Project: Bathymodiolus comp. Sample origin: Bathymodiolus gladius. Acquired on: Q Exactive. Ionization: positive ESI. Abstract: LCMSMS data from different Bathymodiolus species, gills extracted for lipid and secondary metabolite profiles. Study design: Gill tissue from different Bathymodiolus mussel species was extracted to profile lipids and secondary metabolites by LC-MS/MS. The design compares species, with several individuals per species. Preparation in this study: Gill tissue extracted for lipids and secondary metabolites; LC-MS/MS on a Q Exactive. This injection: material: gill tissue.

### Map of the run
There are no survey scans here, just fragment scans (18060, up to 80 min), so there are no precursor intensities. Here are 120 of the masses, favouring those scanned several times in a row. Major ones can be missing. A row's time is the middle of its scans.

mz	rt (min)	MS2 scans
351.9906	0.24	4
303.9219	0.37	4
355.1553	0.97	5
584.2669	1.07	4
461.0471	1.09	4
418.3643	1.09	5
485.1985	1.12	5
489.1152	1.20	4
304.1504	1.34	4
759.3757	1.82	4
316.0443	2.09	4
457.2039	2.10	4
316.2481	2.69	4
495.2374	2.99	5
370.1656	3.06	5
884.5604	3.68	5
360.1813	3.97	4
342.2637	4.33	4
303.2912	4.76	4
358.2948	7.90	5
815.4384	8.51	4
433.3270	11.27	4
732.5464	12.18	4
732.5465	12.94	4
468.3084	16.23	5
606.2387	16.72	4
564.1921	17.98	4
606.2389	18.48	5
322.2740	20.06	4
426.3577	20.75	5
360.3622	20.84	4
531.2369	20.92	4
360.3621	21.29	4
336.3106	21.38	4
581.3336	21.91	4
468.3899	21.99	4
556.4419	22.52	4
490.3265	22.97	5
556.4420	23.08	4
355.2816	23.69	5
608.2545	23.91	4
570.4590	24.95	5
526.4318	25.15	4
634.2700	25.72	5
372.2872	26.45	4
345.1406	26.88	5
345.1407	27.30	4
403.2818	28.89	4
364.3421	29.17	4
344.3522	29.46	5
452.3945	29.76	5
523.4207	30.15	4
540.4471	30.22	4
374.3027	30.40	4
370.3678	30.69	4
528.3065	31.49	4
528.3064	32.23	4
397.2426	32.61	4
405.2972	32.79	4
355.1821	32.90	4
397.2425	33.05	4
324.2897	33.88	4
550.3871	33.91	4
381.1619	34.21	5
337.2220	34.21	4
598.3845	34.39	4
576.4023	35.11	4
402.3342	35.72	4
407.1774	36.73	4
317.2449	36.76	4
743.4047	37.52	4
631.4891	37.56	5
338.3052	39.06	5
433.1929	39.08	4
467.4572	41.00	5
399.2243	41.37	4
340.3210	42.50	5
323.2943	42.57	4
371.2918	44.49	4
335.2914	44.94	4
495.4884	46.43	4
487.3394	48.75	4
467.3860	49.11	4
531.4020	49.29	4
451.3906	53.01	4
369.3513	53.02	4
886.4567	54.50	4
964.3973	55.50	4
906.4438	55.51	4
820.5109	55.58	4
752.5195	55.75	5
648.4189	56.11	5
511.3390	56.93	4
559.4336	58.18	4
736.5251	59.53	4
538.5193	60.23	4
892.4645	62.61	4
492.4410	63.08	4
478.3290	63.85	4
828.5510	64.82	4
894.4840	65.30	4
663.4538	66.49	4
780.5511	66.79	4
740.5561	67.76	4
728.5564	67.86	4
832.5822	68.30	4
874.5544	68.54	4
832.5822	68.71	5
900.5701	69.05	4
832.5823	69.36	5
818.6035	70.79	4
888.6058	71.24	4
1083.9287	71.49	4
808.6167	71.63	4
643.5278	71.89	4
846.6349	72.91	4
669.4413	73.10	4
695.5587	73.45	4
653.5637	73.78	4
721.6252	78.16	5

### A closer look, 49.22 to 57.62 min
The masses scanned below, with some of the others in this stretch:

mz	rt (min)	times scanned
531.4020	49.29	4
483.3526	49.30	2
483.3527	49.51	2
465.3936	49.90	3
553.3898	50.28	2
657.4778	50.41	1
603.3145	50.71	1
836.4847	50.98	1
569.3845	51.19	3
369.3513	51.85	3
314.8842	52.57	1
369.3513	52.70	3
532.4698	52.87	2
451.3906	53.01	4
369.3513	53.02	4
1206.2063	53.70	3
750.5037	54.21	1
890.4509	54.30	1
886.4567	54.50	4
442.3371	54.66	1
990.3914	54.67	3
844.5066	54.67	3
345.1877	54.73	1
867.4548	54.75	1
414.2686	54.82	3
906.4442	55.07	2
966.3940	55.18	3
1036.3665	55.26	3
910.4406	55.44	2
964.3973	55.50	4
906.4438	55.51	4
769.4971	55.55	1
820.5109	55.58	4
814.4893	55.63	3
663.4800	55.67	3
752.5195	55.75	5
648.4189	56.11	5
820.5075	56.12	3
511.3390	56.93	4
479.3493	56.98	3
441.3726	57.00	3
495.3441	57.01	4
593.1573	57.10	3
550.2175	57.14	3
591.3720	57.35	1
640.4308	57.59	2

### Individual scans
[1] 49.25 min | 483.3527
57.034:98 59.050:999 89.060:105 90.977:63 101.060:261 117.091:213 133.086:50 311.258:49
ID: [M+H]+ of C24H50O9: PPG (8), CC(O)COC(C)COC(C)COC(C)COC(C)COC(C)COC(C)COC(C)CO, or an isomer much like it.
Assigned peaks: 133.086 C6H13O3+ | 117.091 C6H13O2+ | 101.060 C5H9O2+ | 89.060 C4H9O2+ | 59.050 C3H7O+ | 57.034 C3H5O+
Possible structures for C24H50O9 [M+H]+ (probability): PPG (8), CC(O)COC(C)COC(C)COC(C)COC(C)COC(C)COC(C)COC(C)CO 0.43 | none of these 0.57

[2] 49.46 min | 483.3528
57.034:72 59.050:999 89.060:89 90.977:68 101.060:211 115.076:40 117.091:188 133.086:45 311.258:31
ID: [M+H]+ of C24H50O9: PPG (8), CC(O)COC(C)COC(C)COC(C)COC(C)COC(C)COC(C)COC(C)CO, or an isomer much like it. Class: Organooxygen compounds.
Assigned peaks: 133.086 C6H13O3+ | 117.091 C6H13O2+ | 115.076 C6H11O2+ | 101.060 C5H9O2+ | 89.060 C4H9O2+ | 59.050 C3H7O+ | 57.034 C3H5O+
Possible structures for C24H50O9 [M+H]+ (probability): PPG (8), CC(O)COC(C)COC(C)COC(C)COC(C)COC(C)COC(C)COC(C)CO 0.43 | none of these 0.57

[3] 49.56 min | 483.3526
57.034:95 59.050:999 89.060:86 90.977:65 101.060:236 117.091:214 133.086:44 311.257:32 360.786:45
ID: [M+H]+ of C24H50O9: PPG (8), CC(O)COC(C)COC(C)COC(C)COC(C)COC(C)COC(C)COC(C)CO, or an isomer much like it. Class: Organooxygen compounds.
Assigned peaks: 133.086 C6H13O3+ | 117.091 C6H13O2+ | 101.060 C5H9O2+ | 89.060 C4H9O2+ | 59.050 C3H7O+ | 57.034 C3H5O+
Possible structures for C24H50O9 [M+H]+ (probability): PPG (8), CC(O)COC(C)COC(C)COC(C)COC(C)COC(C)COC(C)COC(C)CO 0.43 | none of these 0.57

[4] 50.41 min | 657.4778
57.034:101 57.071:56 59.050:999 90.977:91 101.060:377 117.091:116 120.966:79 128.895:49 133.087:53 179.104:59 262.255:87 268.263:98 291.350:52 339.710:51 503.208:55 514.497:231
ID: [M+H]+ of C33H68O12, probably PPG (11), CC(O)COC(C)COC(C)COC(C)COC(C)COC(C)COC(C)COC(C)COC(C)COC(C)COC(C)CO. Class: Organooxygen compounds.
Assigned peaks: 133.087 C6H13O3+ | 117.091 C6H13O2+ | 101.060 C5H9O2+ | 59.050 C3H7O+ | 57.071 C4H9+ | 57.034 C3H5O+
Possible structures for C33H68O12 [M+H]+ (probability): PPG (11), CC(O)COC(C)COC(C)COC(C)COC(C)COC(C)COC(C)COC(C)COC(C)COC(C)COC(C)CO 0.84 | none of these 0.16

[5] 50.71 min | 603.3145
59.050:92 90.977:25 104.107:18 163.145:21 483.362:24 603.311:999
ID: Small ions: 163.145 C7H19N2O2+, 59.050 C3H7O+.

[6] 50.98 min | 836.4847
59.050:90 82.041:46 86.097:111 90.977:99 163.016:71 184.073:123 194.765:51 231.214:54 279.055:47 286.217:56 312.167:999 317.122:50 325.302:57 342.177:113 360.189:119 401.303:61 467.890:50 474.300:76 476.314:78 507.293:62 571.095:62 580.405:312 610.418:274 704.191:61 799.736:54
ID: Small ions: 86.097 C5H12N+, 59.050 C3H7O+.

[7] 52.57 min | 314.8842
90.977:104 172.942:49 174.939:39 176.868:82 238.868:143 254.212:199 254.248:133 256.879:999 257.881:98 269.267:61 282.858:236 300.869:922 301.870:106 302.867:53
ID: Reads as inorganic or metal-containing ion.

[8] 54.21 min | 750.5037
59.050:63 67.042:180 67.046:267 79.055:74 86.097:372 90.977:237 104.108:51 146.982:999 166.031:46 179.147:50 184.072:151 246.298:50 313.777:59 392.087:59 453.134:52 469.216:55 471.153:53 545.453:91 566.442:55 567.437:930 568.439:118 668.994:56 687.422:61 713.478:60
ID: Ion C40H74NNaO8P+, likely [M+Na]+ of C40H74NO8P; structure open.

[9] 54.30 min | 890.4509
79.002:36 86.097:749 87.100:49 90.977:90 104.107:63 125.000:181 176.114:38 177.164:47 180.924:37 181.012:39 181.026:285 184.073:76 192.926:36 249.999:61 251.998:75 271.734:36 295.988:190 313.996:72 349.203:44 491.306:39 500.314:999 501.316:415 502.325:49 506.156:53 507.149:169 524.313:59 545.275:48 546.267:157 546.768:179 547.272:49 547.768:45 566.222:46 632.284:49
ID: Small ions: 104.107 C5H14NO+, 86.097 C5H12N+.

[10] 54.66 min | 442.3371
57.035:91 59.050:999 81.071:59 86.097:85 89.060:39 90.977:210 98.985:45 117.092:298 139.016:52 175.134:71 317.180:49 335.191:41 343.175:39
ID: Tentatively PPG (7), CC(O)COC(C)COC(C)COC(C)COC(C)COC(C)COC(C)CO (C21H44O8, [M+NH4]+). Another ion of the same compound would help confirm this.
Assigned peaks: 175.134 C9H19O3+ | 117.092 C6H13O2+ | 81.071 C6H9+ | 59.050 C3H7O+ | 57.035 C3H5O+

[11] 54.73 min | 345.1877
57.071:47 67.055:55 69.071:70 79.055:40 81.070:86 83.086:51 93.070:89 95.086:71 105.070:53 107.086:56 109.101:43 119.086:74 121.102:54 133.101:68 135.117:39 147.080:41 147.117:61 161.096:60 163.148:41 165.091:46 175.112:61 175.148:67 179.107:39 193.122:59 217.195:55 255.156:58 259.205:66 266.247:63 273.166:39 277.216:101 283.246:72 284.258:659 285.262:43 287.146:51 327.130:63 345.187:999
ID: Small ions: 163.148 C12H19+, 161.096 C11H13O+, 133.101 C10H13+, 121.102 C9H13+, 119.086 C9H11+, 109.101 C8H13+, 107.086 C8H11+, 105.070 C8H9+, 95.086 C7H11+, 93.070 C7H9+, 83.086 C6H11+, 81.070 C6H9+, 79.055 C6H7+, 69.071 C5H9+, 67.055 C5H7+.

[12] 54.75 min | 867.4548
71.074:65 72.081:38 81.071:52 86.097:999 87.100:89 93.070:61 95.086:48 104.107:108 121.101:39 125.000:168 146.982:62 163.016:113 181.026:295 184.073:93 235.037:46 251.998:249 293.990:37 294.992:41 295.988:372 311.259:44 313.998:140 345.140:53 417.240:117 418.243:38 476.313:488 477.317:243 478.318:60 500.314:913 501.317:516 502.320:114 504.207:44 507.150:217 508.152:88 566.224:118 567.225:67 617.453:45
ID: Small ions: 104.107 C5H14NO+, 93.070 C7H9+, 86.097 C5H12N+, 81.071 C6H9+.

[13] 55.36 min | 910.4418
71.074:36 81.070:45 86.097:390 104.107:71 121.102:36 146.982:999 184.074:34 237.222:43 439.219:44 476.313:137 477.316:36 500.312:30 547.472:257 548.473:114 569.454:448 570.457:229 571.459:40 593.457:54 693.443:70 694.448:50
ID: Small ions: 104.107 C5H14NO+, 86.097 C5H12N+.

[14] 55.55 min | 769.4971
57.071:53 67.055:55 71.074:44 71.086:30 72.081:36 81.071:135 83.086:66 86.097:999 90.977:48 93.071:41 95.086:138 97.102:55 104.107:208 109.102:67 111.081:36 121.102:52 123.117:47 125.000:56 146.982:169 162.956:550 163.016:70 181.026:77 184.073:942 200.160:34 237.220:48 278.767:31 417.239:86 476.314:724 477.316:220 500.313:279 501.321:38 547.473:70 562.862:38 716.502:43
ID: Small ions: 121.102 C9H13+, 109.102 C8H13+, 104.107 C5H14NO+, 97.102 C7H13+, 95.086 C7H11+, 86.097 C5H12N+. Commonly read as 104.107 (choline), though other structures fit.

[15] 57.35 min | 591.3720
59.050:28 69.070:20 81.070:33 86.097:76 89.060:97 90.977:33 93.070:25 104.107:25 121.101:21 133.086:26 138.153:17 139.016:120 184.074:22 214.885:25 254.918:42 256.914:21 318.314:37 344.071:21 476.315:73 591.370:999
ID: Small ions: 133.086 C6H13O3+, 121.101 C9H13+, 104.107 C5H14NO+, 93.070 C7H9+, 89.060 C4H9O2+, 86.097 C5H12N+, 81.070 C6H9+, 69.070 C5H9+. Commonly read as 133.086 (polyethylene glycol unit), 104.107 (choline), 89.060 (polyethylene glycol unit), though other structures fit.

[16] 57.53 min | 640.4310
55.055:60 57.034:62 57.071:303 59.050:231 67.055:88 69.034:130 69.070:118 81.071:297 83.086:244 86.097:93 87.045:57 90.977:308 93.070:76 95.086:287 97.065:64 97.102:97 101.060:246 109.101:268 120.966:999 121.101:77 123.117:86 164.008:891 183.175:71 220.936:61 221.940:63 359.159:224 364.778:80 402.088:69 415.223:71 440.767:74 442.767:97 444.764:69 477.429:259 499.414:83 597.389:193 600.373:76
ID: Composition C33H64NNaO7P+; not identified further.
Assigned peaks: 499.414 C31H56NaO3+ | 477.429 C29H58NaO3+ | 415.223 C19H37NaO6P+ | 183.175 C12H23O+ | 164.008 C2H8NNaO4P+ | 123.117 C9H15+ | 121.101 C9H13+ | 109.101 C8H13+ | 101.060 C5H9O2+ | 97.102 C7H13+ | 97.065 C6H9O+ | 95.086 C7H11+ | 93.070 C7H9+ | 87.045 C4H7O2+ | 86.097 C5H12N+ | 83.086 C6H11+ | 81.071 C6H9+ | 69.070 C5H9+ | 69.034 C4H5O+ | 67.055 C5H7+ | 59.050 C3H7O+ | 57.071 C4H9+ | 57.034 C3H5O+ | 55.055 C4H7+

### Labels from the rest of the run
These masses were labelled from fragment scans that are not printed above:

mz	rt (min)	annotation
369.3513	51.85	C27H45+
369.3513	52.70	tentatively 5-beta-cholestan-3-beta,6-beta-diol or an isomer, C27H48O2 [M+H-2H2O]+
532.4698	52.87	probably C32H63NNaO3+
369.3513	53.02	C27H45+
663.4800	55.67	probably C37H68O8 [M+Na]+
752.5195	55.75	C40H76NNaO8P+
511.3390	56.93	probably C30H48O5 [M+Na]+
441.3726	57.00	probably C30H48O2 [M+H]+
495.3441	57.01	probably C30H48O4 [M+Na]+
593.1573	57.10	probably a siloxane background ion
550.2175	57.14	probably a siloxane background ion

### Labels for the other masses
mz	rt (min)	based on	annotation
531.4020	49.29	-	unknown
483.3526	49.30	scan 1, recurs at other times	PPG (8) or an isomer, C24H50O9 [M+H]+, usually a lab contaminant (perhaps background, or a peak's tail)
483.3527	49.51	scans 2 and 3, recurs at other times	PPG (8) or an isomer, C24H50O9 [M+H]+, usually a lab contaminant (perhaps background, or a peak's tail)
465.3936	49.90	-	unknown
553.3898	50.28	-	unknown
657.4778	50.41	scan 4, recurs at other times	likely PPG (11), C33H68O12 [M+H]+, usually a lab contaminant (perhaps background, or a peak's tail)
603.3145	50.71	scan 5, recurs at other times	unknown (perhaps background, or a peak's tail)
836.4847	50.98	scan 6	unknown
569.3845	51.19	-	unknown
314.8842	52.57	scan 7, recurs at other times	probably an inorganic or metal-containing ion (perhaps background, or a peak's tail)
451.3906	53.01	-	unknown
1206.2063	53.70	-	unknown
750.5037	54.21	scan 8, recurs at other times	probably C40H74NO8P [M+Na]+ (perhaps background, or a peak's tail)
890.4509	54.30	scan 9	unknown
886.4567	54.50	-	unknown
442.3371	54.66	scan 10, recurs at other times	tentatively PPG (7), C21H44O8 [M+NH4]+, usually a lab contaminant (perhaps background, or a peak's tail)
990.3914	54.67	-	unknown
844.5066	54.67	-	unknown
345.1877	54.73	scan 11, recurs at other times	unknown (perhaps background, or a peak's tail)
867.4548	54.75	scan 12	unknown
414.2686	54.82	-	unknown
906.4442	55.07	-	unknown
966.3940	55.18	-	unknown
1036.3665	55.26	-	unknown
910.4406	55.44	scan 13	unknown
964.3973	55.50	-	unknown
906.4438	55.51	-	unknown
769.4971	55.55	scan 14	unknown
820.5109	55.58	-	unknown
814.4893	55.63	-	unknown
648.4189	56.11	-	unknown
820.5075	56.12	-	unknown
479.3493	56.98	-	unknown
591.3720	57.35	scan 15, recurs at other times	unknown (perhaps background, or a peak's tail)
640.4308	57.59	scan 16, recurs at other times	C33H64NNaO7P+ (perhaps background, or a peak's tail)